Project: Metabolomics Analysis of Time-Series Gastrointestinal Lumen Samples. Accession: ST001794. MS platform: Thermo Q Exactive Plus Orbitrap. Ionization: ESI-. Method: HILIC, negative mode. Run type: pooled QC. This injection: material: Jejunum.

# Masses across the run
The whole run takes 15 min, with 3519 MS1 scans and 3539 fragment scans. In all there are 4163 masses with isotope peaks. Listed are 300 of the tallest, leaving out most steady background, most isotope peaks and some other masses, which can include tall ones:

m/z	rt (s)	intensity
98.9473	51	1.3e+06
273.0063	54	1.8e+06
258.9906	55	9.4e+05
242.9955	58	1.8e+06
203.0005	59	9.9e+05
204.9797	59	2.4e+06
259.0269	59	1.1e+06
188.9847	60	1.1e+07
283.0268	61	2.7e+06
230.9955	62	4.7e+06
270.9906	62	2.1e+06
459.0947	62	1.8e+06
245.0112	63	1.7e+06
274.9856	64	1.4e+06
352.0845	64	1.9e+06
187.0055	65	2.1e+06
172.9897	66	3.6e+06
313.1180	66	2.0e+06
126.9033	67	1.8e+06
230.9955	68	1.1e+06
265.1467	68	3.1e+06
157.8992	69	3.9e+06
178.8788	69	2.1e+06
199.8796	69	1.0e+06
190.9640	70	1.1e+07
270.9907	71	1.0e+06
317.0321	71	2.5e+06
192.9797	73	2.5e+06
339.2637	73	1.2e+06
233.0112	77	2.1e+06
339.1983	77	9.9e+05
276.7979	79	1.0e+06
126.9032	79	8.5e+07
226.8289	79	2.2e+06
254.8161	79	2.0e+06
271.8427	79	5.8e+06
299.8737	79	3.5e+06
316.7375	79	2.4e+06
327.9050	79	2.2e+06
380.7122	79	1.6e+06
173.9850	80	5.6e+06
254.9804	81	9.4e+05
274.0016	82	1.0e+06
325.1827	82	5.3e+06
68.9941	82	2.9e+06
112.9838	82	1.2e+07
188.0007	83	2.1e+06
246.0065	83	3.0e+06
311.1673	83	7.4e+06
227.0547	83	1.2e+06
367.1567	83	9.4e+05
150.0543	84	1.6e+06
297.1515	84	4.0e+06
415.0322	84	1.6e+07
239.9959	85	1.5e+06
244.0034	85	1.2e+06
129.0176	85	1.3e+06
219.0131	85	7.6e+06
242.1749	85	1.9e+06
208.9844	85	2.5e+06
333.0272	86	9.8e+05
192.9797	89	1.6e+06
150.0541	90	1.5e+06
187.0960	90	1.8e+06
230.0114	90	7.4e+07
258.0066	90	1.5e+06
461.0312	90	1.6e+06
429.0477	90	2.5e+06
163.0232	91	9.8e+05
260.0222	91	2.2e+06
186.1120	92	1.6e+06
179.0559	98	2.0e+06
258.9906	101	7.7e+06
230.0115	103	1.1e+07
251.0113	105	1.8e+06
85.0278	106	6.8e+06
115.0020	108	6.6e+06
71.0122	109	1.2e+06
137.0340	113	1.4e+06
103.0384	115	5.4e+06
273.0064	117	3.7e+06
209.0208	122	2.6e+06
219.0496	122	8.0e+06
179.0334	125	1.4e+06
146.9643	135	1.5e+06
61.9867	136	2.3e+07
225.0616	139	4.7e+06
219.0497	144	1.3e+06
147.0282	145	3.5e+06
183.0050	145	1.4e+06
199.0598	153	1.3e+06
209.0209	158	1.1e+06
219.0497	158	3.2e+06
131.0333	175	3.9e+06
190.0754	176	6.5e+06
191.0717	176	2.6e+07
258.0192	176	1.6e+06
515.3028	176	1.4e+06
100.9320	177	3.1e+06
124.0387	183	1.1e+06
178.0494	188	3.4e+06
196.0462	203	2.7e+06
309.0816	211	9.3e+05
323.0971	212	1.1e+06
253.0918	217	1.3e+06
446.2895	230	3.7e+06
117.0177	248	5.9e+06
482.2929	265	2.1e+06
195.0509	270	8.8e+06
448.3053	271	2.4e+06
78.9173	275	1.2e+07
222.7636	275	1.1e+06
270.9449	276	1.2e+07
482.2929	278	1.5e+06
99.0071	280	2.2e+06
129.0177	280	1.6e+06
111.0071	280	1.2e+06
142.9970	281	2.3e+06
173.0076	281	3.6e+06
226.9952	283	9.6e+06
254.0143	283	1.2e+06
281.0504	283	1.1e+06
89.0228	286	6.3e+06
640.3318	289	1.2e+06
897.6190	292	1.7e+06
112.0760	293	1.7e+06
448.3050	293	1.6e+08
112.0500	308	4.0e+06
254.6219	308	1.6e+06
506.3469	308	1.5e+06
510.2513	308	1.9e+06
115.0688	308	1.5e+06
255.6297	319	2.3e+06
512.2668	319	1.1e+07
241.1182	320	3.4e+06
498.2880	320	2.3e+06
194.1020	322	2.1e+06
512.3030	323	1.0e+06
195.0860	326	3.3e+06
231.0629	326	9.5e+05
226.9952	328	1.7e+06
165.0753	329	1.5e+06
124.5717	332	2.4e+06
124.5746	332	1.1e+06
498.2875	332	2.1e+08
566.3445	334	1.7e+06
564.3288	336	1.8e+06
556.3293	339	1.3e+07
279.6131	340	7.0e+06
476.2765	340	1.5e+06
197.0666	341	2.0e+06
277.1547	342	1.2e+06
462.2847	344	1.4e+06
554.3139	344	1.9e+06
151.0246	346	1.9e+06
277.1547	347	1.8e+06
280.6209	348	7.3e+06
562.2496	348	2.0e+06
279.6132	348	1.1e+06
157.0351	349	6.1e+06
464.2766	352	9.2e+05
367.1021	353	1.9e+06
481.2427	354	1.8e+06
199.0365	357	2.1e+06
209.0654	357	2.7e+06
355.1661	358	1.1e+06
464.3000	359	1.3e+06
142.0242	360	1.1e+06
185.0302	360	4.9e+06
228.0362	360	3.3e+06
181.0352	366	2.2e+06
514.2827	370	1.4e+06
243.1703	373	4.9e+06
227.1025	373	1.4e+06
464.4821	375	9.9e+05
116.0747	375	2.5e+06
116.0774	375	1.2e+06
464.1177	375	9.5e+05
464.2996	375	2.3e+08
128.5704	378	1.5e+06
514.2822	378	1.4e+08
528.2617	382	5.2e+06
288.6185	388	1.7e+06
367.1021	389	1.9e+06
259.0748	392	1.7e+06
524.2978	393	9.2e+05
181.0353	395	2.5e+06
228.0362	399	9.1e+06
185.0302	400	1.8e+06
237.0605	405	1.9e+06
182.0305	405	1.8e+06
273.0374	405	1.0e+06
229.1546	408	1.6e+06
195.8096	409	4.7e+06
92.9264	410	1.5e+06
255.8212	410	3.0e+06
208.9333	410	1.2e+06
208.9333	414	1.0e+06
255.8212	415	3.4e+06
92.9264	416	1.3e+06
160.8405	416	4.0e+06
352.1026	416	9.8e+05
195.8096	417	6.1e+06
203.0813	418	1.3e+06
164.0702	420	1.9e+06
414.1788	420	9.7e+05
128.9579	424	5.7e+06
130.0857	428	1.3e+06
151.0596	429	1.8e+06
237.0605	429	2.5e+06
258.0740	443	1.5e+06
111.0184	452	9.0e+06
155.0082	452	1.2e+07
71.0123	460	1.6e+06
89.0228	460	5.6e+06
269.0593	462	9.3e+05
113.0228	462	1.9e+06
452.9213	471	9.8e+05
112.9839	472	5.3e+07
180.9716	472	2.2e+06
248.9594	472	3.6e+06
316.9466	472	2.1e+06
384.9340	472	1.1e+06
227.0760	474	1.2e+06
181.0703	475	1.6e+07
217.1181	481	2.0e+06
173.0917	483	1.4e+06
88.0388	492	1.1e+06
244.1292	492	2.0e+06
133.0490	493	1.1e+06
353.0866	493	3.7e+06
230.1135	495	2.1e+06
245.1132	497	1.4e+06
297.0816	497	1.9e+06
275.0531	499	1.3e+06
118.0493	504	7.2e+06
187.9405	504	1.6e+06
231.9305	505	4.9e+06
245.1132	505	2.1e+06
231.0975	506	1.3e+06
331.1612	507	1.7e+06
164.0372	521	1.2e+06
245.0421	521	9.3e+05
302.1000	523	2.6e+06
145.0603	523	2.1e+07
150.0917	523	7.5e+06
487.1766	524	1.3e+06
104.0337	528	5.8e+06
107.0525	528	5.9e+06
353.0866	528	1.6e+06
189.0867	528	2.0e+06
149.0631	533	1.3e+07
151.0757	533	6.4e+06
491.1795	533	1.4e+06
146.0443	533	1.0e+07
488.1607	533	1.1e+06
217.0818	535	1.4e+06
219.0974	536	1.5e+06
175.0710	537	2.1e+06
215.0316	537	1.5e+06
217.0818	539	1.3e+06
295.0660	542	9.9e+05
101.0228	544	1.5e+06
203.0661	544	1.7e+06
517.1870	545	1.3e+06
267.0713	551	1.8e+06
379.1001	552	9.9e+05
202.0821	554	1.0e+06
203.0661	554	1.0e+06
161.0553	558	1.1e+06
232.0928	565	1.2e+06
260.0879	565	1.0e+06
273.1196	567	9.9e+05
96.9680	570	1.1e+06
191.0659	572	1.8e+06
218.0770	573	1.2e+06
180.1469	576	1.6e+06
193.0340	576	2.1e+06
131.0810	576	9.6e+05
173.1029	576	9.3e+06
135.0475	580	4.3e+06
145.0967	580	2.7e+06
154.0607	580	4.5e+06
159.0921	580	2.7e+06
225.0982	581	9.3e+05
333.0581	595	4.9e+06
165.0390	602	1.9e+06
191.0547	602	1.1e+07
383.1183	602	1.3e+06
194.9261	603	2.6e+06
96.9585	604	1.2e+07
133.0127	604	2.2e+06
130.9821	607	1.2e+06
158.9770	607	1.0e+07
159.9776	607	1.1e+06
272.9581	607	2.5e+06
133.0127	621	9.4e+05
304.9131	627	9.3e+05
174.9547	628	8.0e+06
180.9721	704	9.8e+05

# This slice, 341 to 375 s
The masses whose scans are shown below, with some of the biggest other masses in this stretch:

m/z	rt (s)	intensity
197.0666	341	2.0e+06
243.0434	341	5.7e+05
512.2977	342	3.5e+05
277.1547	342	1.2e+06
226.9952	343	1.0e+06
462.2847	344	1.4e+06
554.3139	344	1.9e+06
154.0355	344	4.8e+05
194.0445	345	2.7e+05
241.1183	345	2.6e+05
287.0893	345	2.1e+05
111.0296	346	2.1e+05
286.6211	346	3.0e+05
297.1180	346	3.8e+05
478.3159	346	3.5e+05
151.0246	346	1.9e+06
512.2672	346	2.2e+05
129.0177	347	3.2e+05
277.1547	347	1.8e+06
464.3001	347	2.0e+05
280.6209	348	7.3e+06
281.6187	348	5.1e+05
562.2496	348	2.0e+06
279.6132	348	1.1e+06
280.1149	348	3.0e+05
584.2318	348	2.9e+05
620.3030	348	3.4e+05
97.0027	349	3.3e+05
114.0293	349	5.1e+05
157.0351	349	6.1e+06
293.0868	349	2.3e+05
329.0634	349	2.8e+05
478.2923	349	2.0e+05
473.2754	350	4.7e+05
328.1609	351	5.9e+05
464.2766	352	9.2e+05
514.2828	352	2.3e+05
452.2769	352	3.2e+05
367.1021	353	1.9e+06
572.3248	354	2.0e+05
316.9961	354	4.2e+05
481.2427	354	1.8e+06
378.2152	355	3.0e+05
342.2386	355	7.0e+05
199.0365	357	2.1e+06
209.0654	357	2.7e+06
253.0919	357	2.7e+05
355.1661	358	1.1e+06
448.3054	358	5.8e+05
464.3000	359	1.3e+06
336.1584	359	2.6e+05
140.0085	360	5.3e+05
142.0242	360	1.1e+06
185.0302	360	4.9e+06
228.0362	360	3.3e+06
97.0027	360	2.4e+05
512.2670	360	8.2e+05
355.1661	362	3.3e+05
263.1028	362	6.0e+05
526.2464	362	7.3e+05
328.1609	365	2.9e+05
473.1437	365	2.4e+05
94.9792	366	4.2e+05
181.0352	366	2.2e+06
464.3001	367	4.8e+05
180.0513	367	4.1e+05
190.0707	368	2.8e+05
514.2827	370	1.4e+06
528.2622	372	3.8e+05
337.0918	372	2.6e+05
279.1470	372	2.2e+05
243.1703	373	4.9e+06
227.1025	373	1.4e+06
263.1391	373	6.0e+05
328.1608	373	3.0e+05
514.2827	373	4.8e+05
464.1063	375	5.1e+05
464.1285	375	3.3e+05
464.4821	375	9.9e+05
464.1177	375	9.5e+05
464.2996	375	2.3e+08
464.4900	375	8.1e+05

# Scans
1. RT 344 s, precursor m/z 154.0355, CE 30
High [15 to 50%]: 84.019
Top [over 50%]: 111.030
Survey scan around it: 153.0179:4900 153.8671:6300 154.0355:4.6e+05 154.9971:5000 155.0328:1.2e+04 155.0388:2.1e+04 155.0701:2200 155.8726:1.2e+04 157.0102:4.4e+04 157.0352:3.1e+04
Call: Ion C4H4N5O2-, likely [M-H]- of C4H5N5O2; structure open. A better scan would help confirm this. Estimated probability 0.83.

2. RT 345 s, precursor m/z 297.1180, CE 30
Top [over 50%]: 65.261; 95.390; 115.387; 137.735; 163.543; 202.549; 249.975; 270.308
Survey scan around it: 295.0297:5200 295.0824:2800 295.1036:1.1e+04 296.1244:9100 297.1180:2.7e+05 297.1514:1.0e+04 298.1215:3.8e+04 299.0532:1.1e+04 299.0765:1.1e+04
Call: Best ion formula, uncertain: C11H21O9-. A better scan would help confirm this. Much of the strong signal is not assigned to this ion.

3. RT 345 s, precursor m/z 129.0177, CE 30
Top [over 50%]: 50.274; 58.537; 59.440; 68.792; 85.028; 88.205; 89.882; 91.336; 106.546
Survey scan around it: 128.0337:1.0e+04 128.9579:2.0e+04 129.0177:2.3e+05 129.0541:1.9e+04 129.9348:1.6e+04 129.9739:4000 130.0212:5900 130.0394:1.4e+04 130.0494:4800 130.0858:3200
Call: Ion formula C5H5O4-; adduct and structure open. May be an in-source fragment. Much of the strong signal is not assigned to this ion.

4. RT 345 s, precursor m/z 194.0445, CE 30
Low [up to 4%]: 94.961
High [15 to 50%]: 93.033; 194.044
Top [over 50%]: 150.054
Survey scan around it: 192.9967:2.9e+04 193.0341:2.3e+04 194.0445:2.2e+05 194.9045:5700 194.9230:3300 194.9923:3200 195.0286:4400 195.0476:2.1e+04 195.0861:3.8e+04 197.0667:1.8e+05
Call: Ion C9H8NO4-, likely [M-H]- of C9H9NO4; structure open. Estimated probability 0.90.
Structure candidates for C9H9NO4 [M-H]-, most likely first: Salicyluric acid, O=C(O)CNC(=O)c1ccccc1O (5%); m-Hydroxyhippuric acid, O=C(O)CNC(=O)c1cccc(O)c1 (4%); CNC(=O)c1ccc(O)cc1C(=O)O (in silico) (3%); something else (88%)
Peak formulas, by exact mass: 93.033: C6H5O-; 150.054: C8H8NO2- (loss of CO2); 194.044: C9H8NO4- (precursor)

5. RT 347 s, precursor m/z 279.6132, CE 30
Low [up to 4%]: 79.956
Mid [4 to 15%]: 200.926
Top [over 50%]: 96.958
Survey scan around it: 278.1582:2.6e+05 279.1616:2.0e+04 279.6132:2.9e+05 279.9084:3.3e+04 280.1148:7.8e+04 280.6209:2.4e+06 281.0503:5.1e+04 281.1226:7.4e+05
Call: Reads as multiply charged ion. Another ion of the same compound would help confirm this. Estimated probability 0.90.

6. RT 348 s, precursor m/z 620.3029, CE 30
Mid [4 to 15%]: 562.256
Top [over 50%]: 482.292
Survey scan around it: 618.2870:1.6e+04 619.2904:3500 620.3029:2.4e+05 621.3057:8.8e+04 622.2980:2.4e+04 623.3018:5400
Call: Best ion formula, uncertain: C25H51NO14P-. Estimated probability 0.50.
Peak formulas, by exact mass: 482.292: C22H44NO10-; 562.256: C22H45NO13P- (loss of C3H6O)

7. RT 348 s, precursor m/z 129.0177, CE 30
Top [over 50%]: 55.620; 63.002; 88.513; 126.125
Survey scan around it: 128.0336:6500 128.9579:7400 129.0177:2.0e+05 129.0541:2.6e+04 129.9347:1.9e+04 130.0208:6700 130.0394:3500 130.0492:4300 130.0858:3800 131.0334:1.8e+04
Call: Best ion formula, uncertain: C5H5O4-. A better scan would help confirm this. Much of the strong signal is not assigned to this ion.

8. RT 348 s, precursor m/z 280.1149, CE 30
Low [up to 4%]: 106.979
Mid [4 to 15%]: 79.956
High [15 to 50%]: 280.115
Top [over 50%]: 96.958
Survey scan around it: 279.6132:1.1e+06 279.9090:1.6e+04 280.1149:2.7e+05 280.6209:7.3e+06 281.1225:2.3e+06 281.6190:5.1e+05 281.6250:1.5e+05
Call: Reads as inorganic or metal-containing ion. Estimated probability 0.80.

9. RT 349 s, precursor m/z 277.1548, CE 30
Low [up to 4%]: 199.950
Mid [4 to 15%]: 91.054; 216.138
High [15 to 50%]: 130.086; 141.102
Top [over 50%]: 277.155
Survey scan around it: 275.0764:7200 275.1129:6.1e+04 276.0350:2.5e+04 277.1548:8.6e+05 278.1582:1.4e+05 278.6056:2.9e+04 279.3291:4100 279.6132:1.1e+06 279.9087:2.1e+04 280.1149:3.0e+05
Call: Tentatively H-Phe-Leu-OH, CC(C)CC(NC(=O)C(N)Cc1ccccc1)C(=O)O or a related isomer (C15H22N2O3, [M-H]-). Estimated probability 0.68. Class: Carboxylic acids and derivatives.
Structure candidates for C15H22N2O3 [M-H]-, most likely first: H-Phe-Leu-OH, CC(C)CC(NC(=O)C(N)Cc1ccccc1)C(=O)O (18%); Phenylalanylisoleucine, CCC(C)C(NC(=O)C(N)Cc1ccccc1)C(=O)O (12%); something else (70%)
Peak formulas, by exact mass: 91.054: C7H7-; 130.086: C6H12NO2-; 141.102: C7H13N2O-; 216.138: C14H18NO- (loss of CH3NO2); 277.155: C15H21N2O3- (precursor)

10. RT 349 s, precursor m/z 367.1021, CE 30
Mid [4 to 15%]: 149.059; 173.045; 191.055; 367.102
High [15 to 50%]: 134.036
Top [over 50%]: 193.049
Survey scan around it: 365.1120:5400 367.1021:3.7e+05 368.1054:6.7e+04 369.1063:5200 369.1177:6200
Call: Putatively 3-O-Feruloylquinic acid (C17H20O9, [M-H]-): COc1cc(C=CC(=O)OC2CC(O)(C(=O)O)CC(O)C2O)ccc1O Stereochemistry is not determined. Compound class: Organic oxygen compounds / Organooxygen compounds.
Peak formulas, by exact mass: 149.059: C9H9O2- (piece *C=Cc1ccc(O)c(OC)c1); 173.045: C7H9O5- (piece *C1CC(O)(C(=O)O)CC(O)C1O); 191.055: C7H11O6- quinate; 193.049: C10H9O4- (piece *OC(=O)C=Cc1ccc(O)c(OC)c1); 367.102: C17H19O9- (precursor)

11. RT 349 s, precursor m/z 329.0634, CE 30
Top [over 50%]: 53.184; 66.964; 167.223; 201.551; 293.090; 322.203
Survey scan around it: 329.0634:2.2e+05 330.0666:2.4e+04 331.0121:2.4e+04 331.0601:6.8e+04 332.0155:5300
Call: Ion formula C11H18ClO9-; adduct and structure open. Another ion of the same compound would help confirm this. Much of the strong signal is not assigned to this ion.

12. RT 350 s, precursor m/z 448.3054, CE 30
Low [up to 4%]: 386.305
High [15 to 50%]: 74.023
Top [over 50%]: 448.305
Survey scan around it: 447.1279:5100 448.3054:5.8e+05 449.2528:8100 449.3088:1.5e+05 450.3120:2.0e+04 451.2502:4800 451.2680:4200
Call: Ion formula C26H42NO5-; adduct and structure open. Estimated probability 1.00. Class: Steroids and steroid derivatives.
Peak formulas, by exact mass: 74.023: C2H4NO2-; 448.305: C26H42NO5- (precursor)

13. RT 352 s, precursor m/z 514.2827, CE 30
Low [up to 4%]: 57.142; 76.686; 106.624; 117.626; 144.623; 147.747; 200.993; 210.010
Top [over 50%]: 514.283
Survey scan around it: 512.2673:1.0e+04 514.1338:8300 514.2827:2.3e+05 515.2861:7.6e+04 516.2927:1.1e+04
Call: Best ion formula, uncertain: C26H44NO7S-. A better scan would help confirm this.

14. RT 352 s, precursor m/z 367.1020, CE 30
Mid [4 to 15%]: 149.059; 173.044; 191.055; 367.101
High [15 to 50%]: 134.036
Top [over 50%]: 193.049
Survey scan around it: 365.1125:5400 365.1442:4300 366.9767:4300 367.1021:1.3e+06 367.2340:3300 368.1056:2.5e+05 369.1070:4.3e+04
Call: 3-O-Feruloylquinic acid, C17H20O9, [M-H]-, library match (level 2). SMILES COc1cc(C=CC(=O)OC2CC(O)(C(=O)O)CC(O)C2O)ccc1O Isomers are not excluded. Class: Organic oxygen compounds > Organooxygen compounds.
Peak formulas, by exact mass: 149.059: C9H9O2- (piece *C=Cc1ccc(O)c(OC)c1); 173.044: C7H9O5- (piece *C1CC(O)(C(=O)O)CC(O)C1O); 191.055: C7H11O6- quinate; 193.049: C10H9O4- (piece *OC(=O)C=Cc1ccc(O)c(OC)c1); 367.101: C17H19O9- (precursor)

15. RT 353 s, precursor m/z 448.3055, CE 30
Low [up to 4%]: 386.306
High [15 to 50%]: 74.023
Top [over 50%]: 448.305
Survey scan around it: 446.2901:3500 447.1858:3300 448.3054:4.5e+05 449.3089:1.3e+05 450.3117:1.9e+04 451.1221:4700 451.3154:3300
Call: Ion formula C26H42NO5-; adduct and structure open. Estimated probability 1.00. Class: Steroids and steroid derivatives.
Peak formulas, by exact mass: 74.023: C2H4NO2-; 448.305: C26H42NO5- (precursor)

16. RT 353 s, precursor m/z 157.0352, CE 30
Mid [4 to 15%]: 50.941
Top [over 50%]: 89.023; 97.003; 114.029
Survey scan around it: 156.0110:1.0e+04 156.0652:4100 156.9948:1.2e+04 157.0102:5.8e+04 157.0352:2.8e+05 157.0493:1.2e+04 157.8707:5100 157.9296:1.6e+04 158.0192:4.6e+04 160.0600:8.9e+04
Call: Ion formula C4H5N4O3-; adduct and structure open. Estimated probability 0.92.
Peak formulas, by exact mass: 97.003: C3HN2O2- (loss of CH4N2O); 114.029: C3H4N3O2- (loss of HNCO)

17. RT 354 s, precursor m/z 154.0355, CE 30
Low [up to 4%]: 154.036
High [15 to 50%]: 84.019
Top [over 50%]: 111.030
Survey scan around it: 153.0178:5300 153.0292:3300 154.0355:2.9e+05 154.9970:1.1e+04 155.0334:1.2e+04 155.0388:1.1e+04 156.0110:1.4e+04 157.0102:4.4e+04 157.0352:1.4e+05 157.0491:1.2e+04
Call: Ion C4H4N5O2-, likely [M-H]- of C4H5N5O2; structure open. A better scan would help confirm this. Estimated probability 0.83.

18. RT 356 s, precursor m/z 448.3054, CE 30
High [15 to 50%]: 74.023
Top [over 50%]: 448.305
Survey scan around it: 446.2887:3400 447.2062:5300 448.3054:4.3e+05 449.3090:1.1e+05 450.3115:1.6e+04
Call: Ion formula C26H42NO5-; adduct and structure open. Estimated probability 1.00. Class: Steroids and steroid derivatives.
Peak formulas, by exact mass: 74.023: C2H4NO2-; 448.305: C26H42NO5- (precursor)

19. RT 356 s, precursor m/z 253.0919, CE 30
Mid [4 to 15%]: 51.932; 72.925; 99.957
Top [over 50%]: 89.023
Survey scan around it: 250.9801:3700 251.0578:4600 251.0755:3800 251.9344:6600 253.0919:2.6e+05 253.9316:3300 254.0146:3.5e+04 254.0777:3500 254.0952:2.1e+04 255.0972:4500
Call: Ion C9H17O8-, likely [M-H]- of C9H18O8; structure open. Estimated probability 0.77.
Structure candidates for C9H18O8 [M-H]-, most likely first: 2-(alpha-galactosyl)glycerol, OCC(CO)OC1OC(CO)C(O)C(O)C1O (31%); something else (69%)
Peak formulas, by exact mass: 89.023: C3H5O3-

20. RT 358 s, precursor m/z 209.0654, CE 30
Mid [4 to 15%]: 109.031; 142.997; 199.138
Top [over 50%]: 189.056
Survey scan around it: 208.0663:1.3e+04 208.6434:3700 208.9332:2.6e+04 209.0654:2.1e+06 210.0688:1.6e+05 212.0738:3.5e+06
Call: Ion formula C7H13O7-; adduct and structure open. A better scan would help confirm this. Much of the strong signal is not assigned to this ion.

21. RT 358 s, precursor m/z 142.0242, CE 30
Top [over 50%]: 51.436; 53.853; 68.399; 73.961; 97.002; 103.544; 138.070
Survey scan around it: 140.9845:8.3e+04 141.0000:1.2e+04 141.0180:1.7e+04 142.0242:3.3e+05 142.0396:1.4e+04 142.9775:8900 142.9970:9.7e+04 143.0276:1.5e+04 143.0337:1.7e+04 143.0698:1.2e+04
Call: Best ion formula, uncertain: C4H4N3O3-. A better scan would help confirm this. Much of the strong signal is not assigned to this ion.

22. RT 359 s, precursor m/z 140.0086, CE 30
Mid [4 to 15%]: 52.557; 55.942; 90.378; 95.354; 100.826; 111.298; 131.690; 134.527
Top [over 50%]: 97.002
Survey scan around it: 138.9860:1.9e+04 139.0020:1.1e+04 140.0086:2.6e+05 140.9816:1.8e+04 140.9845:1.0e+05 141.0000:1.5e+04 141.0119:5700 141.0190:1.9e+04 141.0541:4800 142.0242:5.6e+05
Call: Ion C4H2N3O3-, likely [M-H]- of C4H3N3O3; structure open. A better scan would help confirm this. Estimated probability 0.75.
Peak formulas, by exact mass: 97.002: C3HN2O2- (loss of HNCO)

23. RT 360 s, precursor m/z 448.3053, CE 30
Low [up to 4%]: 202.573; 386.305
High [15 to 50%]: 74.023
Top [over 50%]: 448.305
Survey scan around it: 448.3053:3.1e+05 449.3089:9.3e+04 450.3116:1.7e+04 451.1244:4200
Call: Ion formula C26H42NO5-; adduct and structure open. Estimated probability 1.00. Class: Steroids and steroid derivatives.
Peak formulas, by exact mass: 74.023: C2H4NO2-; 448.305: C26H42NO5- (precursor)

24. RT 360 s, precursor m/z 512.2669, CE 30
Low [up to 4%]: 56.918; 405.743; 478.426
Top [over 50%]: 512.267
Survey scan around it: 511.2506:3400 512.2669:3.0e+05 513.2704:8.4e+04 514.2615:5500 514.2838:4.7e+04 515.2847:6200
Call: Best ion formula, uncertain: C26H42NO7S-. A better scan would help confirm this.

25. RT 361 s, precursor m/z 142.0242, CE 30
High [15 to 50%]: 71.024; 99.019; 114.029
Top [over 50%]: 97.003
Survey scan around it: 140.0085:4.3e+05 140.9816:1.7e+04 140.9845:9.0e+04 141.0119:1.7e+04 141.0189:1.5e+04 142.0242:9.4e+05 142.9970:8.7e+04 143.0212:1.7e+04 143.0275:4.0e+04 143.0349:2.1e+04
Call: Ion C4H4N3O3-, likely [M-H]- of C4H5N3O3; structure open. Estimated probability 0.72.
Peak formulas, by exact mass: 71.024: C2H3N2O- (loss of C2HNO2); 97.003: C3HN2O2- (loss of CH3NO); 99.019: C3H3N2O2- (loss of HNCO); 114.029: C3H4N3O2- (loss of CO)

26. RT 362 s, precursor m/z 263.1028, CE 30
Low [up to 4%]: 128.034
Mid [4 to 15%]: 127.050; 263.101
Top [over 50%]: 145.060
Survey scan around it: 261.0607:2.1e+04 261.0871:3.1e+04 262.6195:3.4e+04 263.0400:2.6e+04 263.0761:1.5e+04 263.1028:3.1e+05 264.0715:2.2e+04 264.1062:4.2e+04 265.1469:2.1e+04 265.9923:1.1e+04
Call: [M-H]- of C13H16N2O4, probably Phenylacetylglutamine, NC(=O)CCC(NC(=O)Cc1ccccc1)C(=O)O. Estimated probability 0.83. Class: Carboxylic acids and derivatives.
Structure candidates for C13H16N2O4 [M-H]-, most likely first: Phenylacetylglutamine, NC(=O)CCC(NC(=O)Cc1ccccc1)C(=O)O (83%); something else (17%)
Peak formulas, by exact mass: 127.050: C5H7N2O2-; 145.060: C5H9N2O3- (piece *NC(CCC(N)=O)C(=O)O); 263.101: C13H15N2O4- (precursor)

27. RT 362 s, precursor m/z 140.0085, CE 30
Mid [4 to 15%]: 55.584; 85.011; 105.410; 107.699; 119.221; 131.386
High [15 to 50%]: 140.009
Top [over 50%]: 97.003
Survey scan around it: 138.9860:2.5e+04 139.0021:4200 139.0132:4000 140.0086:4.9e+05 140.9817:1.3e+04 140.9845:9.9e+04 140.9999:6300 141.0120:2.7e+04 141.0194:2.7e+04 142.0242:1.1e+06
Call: Ion C4H2N3O3-, likely [M-H]- of C4H3N3O3; structure open. A better scan would help confirm this. Estimated probability 0.75.
Peak formulas, by exact mass: 97.003: C3HN2O2- (loss of HNCO); 140.009: C4H2N3O3- (precursor)

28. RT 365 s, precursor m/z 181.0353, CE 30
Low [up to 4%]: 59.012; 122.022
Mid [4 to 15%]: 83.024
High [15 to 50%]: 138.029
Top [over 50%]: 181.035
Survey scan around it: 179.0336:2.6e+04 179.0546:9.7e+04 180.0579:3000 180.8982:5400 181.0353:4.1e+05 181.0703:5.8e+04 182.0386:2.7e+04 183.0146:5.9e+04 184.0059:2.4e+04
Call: [M-H]- of C6H6N4O3; best candidate, uncertain: 1-methyluric acid, Cn1c(=O)[nH]c2[nH]c(=O)[nH]c2c1=O. Estimated probability 0.58. Class: Imidazopyrimidines.
Structure candidates for C6H6N4O3 [M-H]-, most likely first: 1-methyluric acid, Cn1c(=O)[nH]c2[nH]c(=O)[nH]c2c1=O (58%); 9-Methyluric acid, Cn1c(=O)[nH]c2c(=O)[nH]c(=O)[nH]c21 (3%); something else (39%)
Peak formulas, by exact mass: 83.024: C3H3N2O- (loss of C3H2N2O2); 138.029: C5H4N3O2- (loss of HNCO); 181.035: C6H5N4O3- (precursor)

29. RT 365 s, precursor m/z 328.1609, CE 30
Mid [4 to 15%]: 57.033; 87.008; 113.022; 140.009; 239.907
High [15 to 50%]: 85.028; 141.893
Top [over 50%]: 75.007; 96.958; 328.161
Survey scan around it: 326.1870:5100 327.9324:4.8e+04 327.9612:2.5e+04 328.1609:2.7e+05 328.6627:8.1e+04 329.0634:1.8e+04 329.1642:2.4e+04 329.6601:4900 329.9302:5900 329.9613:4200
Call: Fragments with one fitting formula: 87.008 C3H3O3-, 75.007 C2H3O3-, 57.033 C3H5O-.

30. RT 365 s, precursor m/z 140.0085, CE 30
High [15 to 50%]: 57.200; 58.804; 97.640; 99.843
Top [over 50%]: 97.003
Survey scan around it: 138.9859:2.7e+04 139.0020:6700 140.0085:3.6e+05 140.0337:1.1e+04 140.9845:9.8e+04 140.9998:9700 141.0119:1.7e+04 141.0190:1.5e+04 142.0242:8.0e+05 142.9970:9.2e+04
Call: Ion C4H2N3O3-, likely [M-H]- of C4H3N3O3; structure open. A better scan would help confirm this. Estimated probability 0.76.
Peak formulas, by exact mass: 97.003: C3HN2O2- (loss of HNCO)

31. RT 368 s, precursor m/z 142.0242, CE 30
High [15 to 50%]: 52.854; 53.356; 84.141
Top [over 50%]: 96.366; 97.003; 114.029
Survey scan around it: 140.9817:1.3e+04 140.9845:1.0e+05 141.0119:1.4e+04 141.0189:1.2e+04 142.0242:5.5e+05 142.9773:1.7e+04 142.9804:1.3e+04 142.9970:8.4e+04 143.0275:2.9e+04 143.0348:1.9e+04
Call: Best ion formula, uncertain: C4H4N3O3-. A better scan would help confirm this.

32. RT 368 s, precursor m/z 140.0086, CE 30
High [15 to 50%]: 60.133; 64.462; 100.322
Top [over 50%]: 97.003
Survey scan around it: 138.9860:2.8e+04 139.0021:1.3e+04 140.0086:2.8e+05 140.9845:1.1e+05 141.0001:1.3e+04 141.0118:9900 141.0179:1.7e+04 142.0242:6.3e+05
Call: Ion C4H2N3O3-, likely [M-H]- of C4H3N3O3; structure open. A better scan would help confirm this. Estimated probability 0.78.
Peak formulas, by exact mass: 97.003: C3HN2O2- (loss of HNCO)

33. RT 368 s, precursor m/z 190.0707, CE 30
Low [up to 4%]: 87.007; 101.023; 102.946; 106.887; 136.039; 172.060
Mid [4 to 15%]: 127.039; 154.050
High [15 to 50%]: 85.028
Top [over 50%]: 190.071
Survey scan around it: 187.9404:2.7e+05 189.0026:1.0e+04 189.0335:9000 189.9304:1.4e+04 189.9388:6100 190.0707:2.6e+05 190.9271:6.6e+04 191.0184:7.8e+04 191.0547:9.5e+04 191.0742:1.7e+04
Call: Ion C7H12NO5-, likely [M-H]- of C7H13NO5; structure open. Estimated probability 0.80.
Peak formulas, by exact mass: 85.028: C4H5O2-; 87.007: C3H3O3-; 101.023: C4H5O3- (loss of C3H7NO2); 127.039: C6H7O3- (loss of CH5NO2); 136.039: C7H6NO2- (loss of 3 H2O); 154.050: C7H8NO3- (loss of 2 H2O); 172.060: C7H10NO4- (loss of H2O); 190.071: C7H12NO5- (precursor)

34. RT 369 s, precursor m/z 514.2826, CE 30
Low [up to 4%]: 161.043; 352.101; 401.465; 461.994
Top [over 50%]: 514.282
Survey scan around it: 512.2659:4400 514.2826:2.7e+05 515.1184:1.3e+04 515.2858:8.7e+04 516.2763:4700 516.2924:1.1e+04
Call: Best ion formula, uncertain: C26H44NO7S-. A better scan would help confirm this.

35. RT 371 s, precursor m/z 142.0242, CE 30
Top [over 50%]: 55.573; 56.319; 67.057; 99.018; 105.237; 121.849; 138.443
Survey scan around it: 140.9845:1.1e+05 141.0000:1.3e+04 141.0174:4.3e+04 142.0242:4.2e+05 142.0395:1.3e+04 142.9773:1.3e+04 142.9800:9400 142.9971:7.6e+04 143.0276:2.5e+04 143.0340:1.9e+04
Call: Best ion formula, uncertain: C4H4N3O3-. A better scan would help confirm this. Much of the strong signal is not assigned to this ion.

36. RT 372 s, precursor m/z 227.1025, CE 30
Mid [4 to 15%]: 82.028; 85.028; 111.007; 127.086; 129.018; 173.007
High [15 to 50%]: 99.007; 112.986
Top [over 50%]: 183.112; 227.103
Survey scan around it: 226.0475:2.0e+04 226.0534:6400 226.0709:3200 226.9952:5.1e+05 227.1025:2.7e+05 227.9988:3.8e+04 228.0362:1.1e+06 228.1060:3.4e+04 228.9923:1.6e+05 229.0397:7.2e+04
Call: Tentatively Pyroglutamylvaline, CC(C)C(NC(=O)C1CCC(=O)N1)C(=O)O or a related isomer (C10H16N2O4, [M-H]-). Estimated probability 0.67. Class: Carboxylic acids and derivatives. The spectrum may be mixed.
Peak formulas, by exact mass: 82.028: C4H4NO-; 85.028: C4H5O2-; 99.007: C4H3O3-; 111.007: C5H3O3-; 112.986: C4HO4-; 127.086: C6H11N2O-; 129.018: C5H5O4- (loss of C5H10N2); 183.112: C9H15N2O2- (loss of CO2); 227.103: C10H15N2O4- (precursor)

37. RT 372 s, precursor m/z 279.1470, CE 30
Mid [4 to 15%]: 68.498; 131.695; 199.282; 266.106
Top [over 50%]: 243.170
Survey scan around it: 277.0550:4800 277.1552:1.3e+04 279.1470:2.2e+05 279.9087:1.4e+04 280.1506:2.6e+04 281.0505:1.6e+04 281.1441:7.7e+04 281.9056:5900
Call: Ion C12H24ClN2O3-, likely [M+Cl]- of C12H24N2O3; structure open. Another ion of the same compound would help confirm this. Estimated probability 0.85.
Peak formulas, by exact mass: 243.170: C12H23N2O3- (loss of HCl)

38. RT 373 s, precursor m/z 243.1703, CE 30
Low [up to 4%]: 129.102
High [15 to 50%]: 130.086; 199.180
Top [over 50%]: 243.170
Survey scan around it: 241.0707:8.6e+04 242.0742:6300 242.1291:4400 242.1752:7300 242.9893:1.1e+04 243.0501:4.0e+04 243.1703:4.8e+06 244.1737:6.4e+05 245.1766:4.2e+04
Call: Comes out with scan 37, and the two masses fit one molecule, C12H24N2O3, as [M+Cl]- there and [M-H]- here. So this ion is probably C12H23N2O3-.
Peak formulas, by exact mass: 129.102: C6H13N2O-; 130.086: C6H12NO2-; 199.180: C11H23N2O- (loss of CO2); 243.170: C12H23N2O3- (precursor)

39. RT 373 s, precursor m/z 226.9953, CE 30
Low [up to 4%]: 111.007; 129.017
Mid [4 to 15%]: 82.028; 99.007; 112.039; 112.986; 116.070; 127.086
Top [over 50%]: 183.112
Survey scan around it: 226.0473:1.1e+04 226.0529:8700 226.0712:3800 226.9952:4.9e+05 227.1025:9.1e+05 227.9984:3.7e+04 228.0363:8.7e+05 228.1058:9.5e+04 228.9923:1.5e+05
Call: Best ion formula, uncertain: C6H8ClO7-. A better scan would help confirm this. Much of the strong signal is not assigned to this ion. The spectrum may be mixed.

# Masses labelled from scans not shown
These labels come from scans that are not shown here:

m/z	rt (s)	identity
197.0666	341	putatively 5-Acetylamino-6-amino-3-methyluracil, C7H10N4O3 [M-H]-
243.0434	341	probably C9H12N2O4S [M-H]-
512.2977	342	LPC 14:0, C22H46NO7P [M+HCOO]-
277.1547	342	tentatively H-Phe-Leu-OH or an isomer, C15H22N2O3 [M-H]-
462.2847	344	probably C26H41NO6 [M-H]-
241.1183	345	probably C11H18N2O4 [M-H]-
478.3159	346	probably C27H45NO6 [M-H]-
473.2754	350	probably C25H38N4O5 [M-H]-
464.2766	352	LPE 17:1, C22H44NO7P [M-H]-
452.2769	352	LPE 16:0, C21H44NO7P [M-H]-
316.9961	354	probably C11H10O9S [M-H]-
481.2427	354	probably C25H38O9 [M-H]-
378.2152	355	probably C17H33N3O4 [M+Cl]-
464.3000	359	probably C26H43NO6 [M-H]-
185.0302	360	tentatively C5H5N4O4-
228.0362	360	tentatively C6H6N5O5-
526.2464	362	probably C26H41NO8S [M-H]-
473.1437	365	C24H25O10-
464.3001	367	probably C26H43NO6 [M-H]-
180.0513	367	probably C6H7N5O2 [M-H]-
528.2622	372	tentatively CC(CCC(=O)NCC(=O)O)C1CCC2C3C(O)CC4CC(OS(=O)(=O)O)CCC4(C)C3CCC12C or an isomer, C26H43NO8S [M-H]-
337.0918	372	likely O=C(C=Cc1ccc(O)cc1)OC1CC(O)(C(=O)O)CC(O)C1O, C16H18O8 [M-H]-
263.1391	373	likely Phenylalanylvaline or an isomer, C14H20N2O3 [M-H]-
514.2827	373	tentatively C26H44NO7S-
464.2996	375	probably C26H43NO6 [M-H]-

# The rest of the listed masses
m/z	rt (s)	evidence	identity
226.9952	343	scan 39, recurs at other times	tentatively C6H8ClO7- (the spectrum may be mixed) (perhaps background, or a peak's tail)
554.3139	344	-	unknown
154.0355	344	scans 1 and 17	probably C4H5N5O2 [M-H]-
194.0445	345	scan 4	probably C9H9NO4 [M-H]-
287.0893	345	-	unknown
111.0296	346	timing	probably an in-source fragment of the molecule that gives 154.0355 (C4H5N5O2)
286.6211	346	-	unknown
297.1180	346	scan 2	tentatively C11H21O9- (the spectrum may be mixed)
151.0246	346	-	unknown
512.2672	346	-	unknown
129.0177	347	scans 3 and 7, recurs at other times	probably C5H5O4- (the spectrum may be mixed) (perhaps background, or a peak's tail)
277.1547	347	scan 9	tentatively H-Phe-Leu-OH or an isomer, C15H22N2O3 [M-H]-
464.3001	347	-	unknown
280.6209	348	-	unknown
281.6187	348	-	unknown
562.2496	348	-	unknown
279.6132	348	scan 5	probably a multiply charged ion
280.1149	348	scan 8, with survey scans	probably an isotope peak of 279.6132
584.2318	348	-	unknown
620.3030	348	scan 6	tentatively C25H51NO14P-
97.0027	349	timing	probably an in-source fragment of the molecule that gives 157.0351 (C4H5N4O3-)
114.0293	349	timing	probably an in-source fragment of the molecule that gives 157.0351 (C4H5N4O3-)
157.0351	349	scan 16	C4H5N4O3-
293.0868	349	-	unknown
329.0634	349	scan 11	probably C11H18ClO9- (the spectrum may be mixed)
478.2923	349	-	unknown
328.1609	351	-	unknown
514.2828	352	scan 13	tentatively C26H44NO7S-
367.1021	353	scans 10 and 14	putatively 3-O-Feruloylquinic acid, C17H20O9 [M-H]-
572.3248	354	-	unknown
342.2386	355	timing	probably [M-H]- of the molecule that gives 378.2152 (C17H33N3O4)
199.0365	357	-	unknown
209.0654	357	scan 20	probably C7H13O7- (the spectrum may be mixed)
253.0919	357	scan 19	probably C9H18O8 [M-H]-
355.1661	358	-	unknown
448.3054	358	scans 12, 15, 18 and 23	C26H42NO5-
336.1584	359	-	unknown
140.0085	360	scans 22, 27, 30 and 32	probably C4H3N3O3 [M-H]-
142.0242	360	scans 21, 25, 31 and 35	probably C4H5N3O3 [M-H]-
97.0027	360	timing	probably an in-source fragment of the molecule that gives 142.0242 (C4H5N3O3)
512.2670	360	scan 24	tentatively C26H42NO7S-
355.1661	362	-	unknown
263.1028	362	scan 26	likely Phenylacetylglutamine, C13H16N2O4 [M-H]-
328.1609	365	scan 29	unknown
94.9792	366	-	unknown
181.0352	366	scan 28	tentatively 1-methyluric acid, C6H6N4O3 [M-H]-
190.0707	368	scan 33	probably C7H13NO5 [M-H]-
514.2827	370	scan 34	tentatively C26H44NO7S-
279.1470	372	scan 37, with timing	probably [M+Cl]- of the molecule that gives 243.1703 (C12H24N2O3)
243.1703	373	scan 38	probably C12H24N2O3 [M-H]-
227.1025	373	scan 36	tentatively Pyroglutamylvaline or an isomer, C10H16N2O4 [M-H]- (the spectrum may be mixed)
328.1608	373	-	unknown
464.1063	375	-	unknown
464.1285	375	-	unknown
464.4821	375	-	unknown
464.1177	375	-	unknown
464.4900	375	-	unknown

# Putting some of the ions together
- At 344 s, 2 masses probably come from one molecule, C4H5N5O2: 154.0355 [M-H]- and 111.0296 fragment.
- At 355 s, 2 masses probably come from one molecule, C17H33N3O4: 378.2152 [M+Cl]- and 342.2386 [M-H]-.
- At 360 s, 2 masses probably come from one molecule, C4H5N3O3: 142.0242 [M-H]- and 97.0027 fragment.
- At 373 s, 2 masses probably come from one molecule, C12H24N2O3: 243.1703 [M-H]- and 279.1470 [M+Cl]-.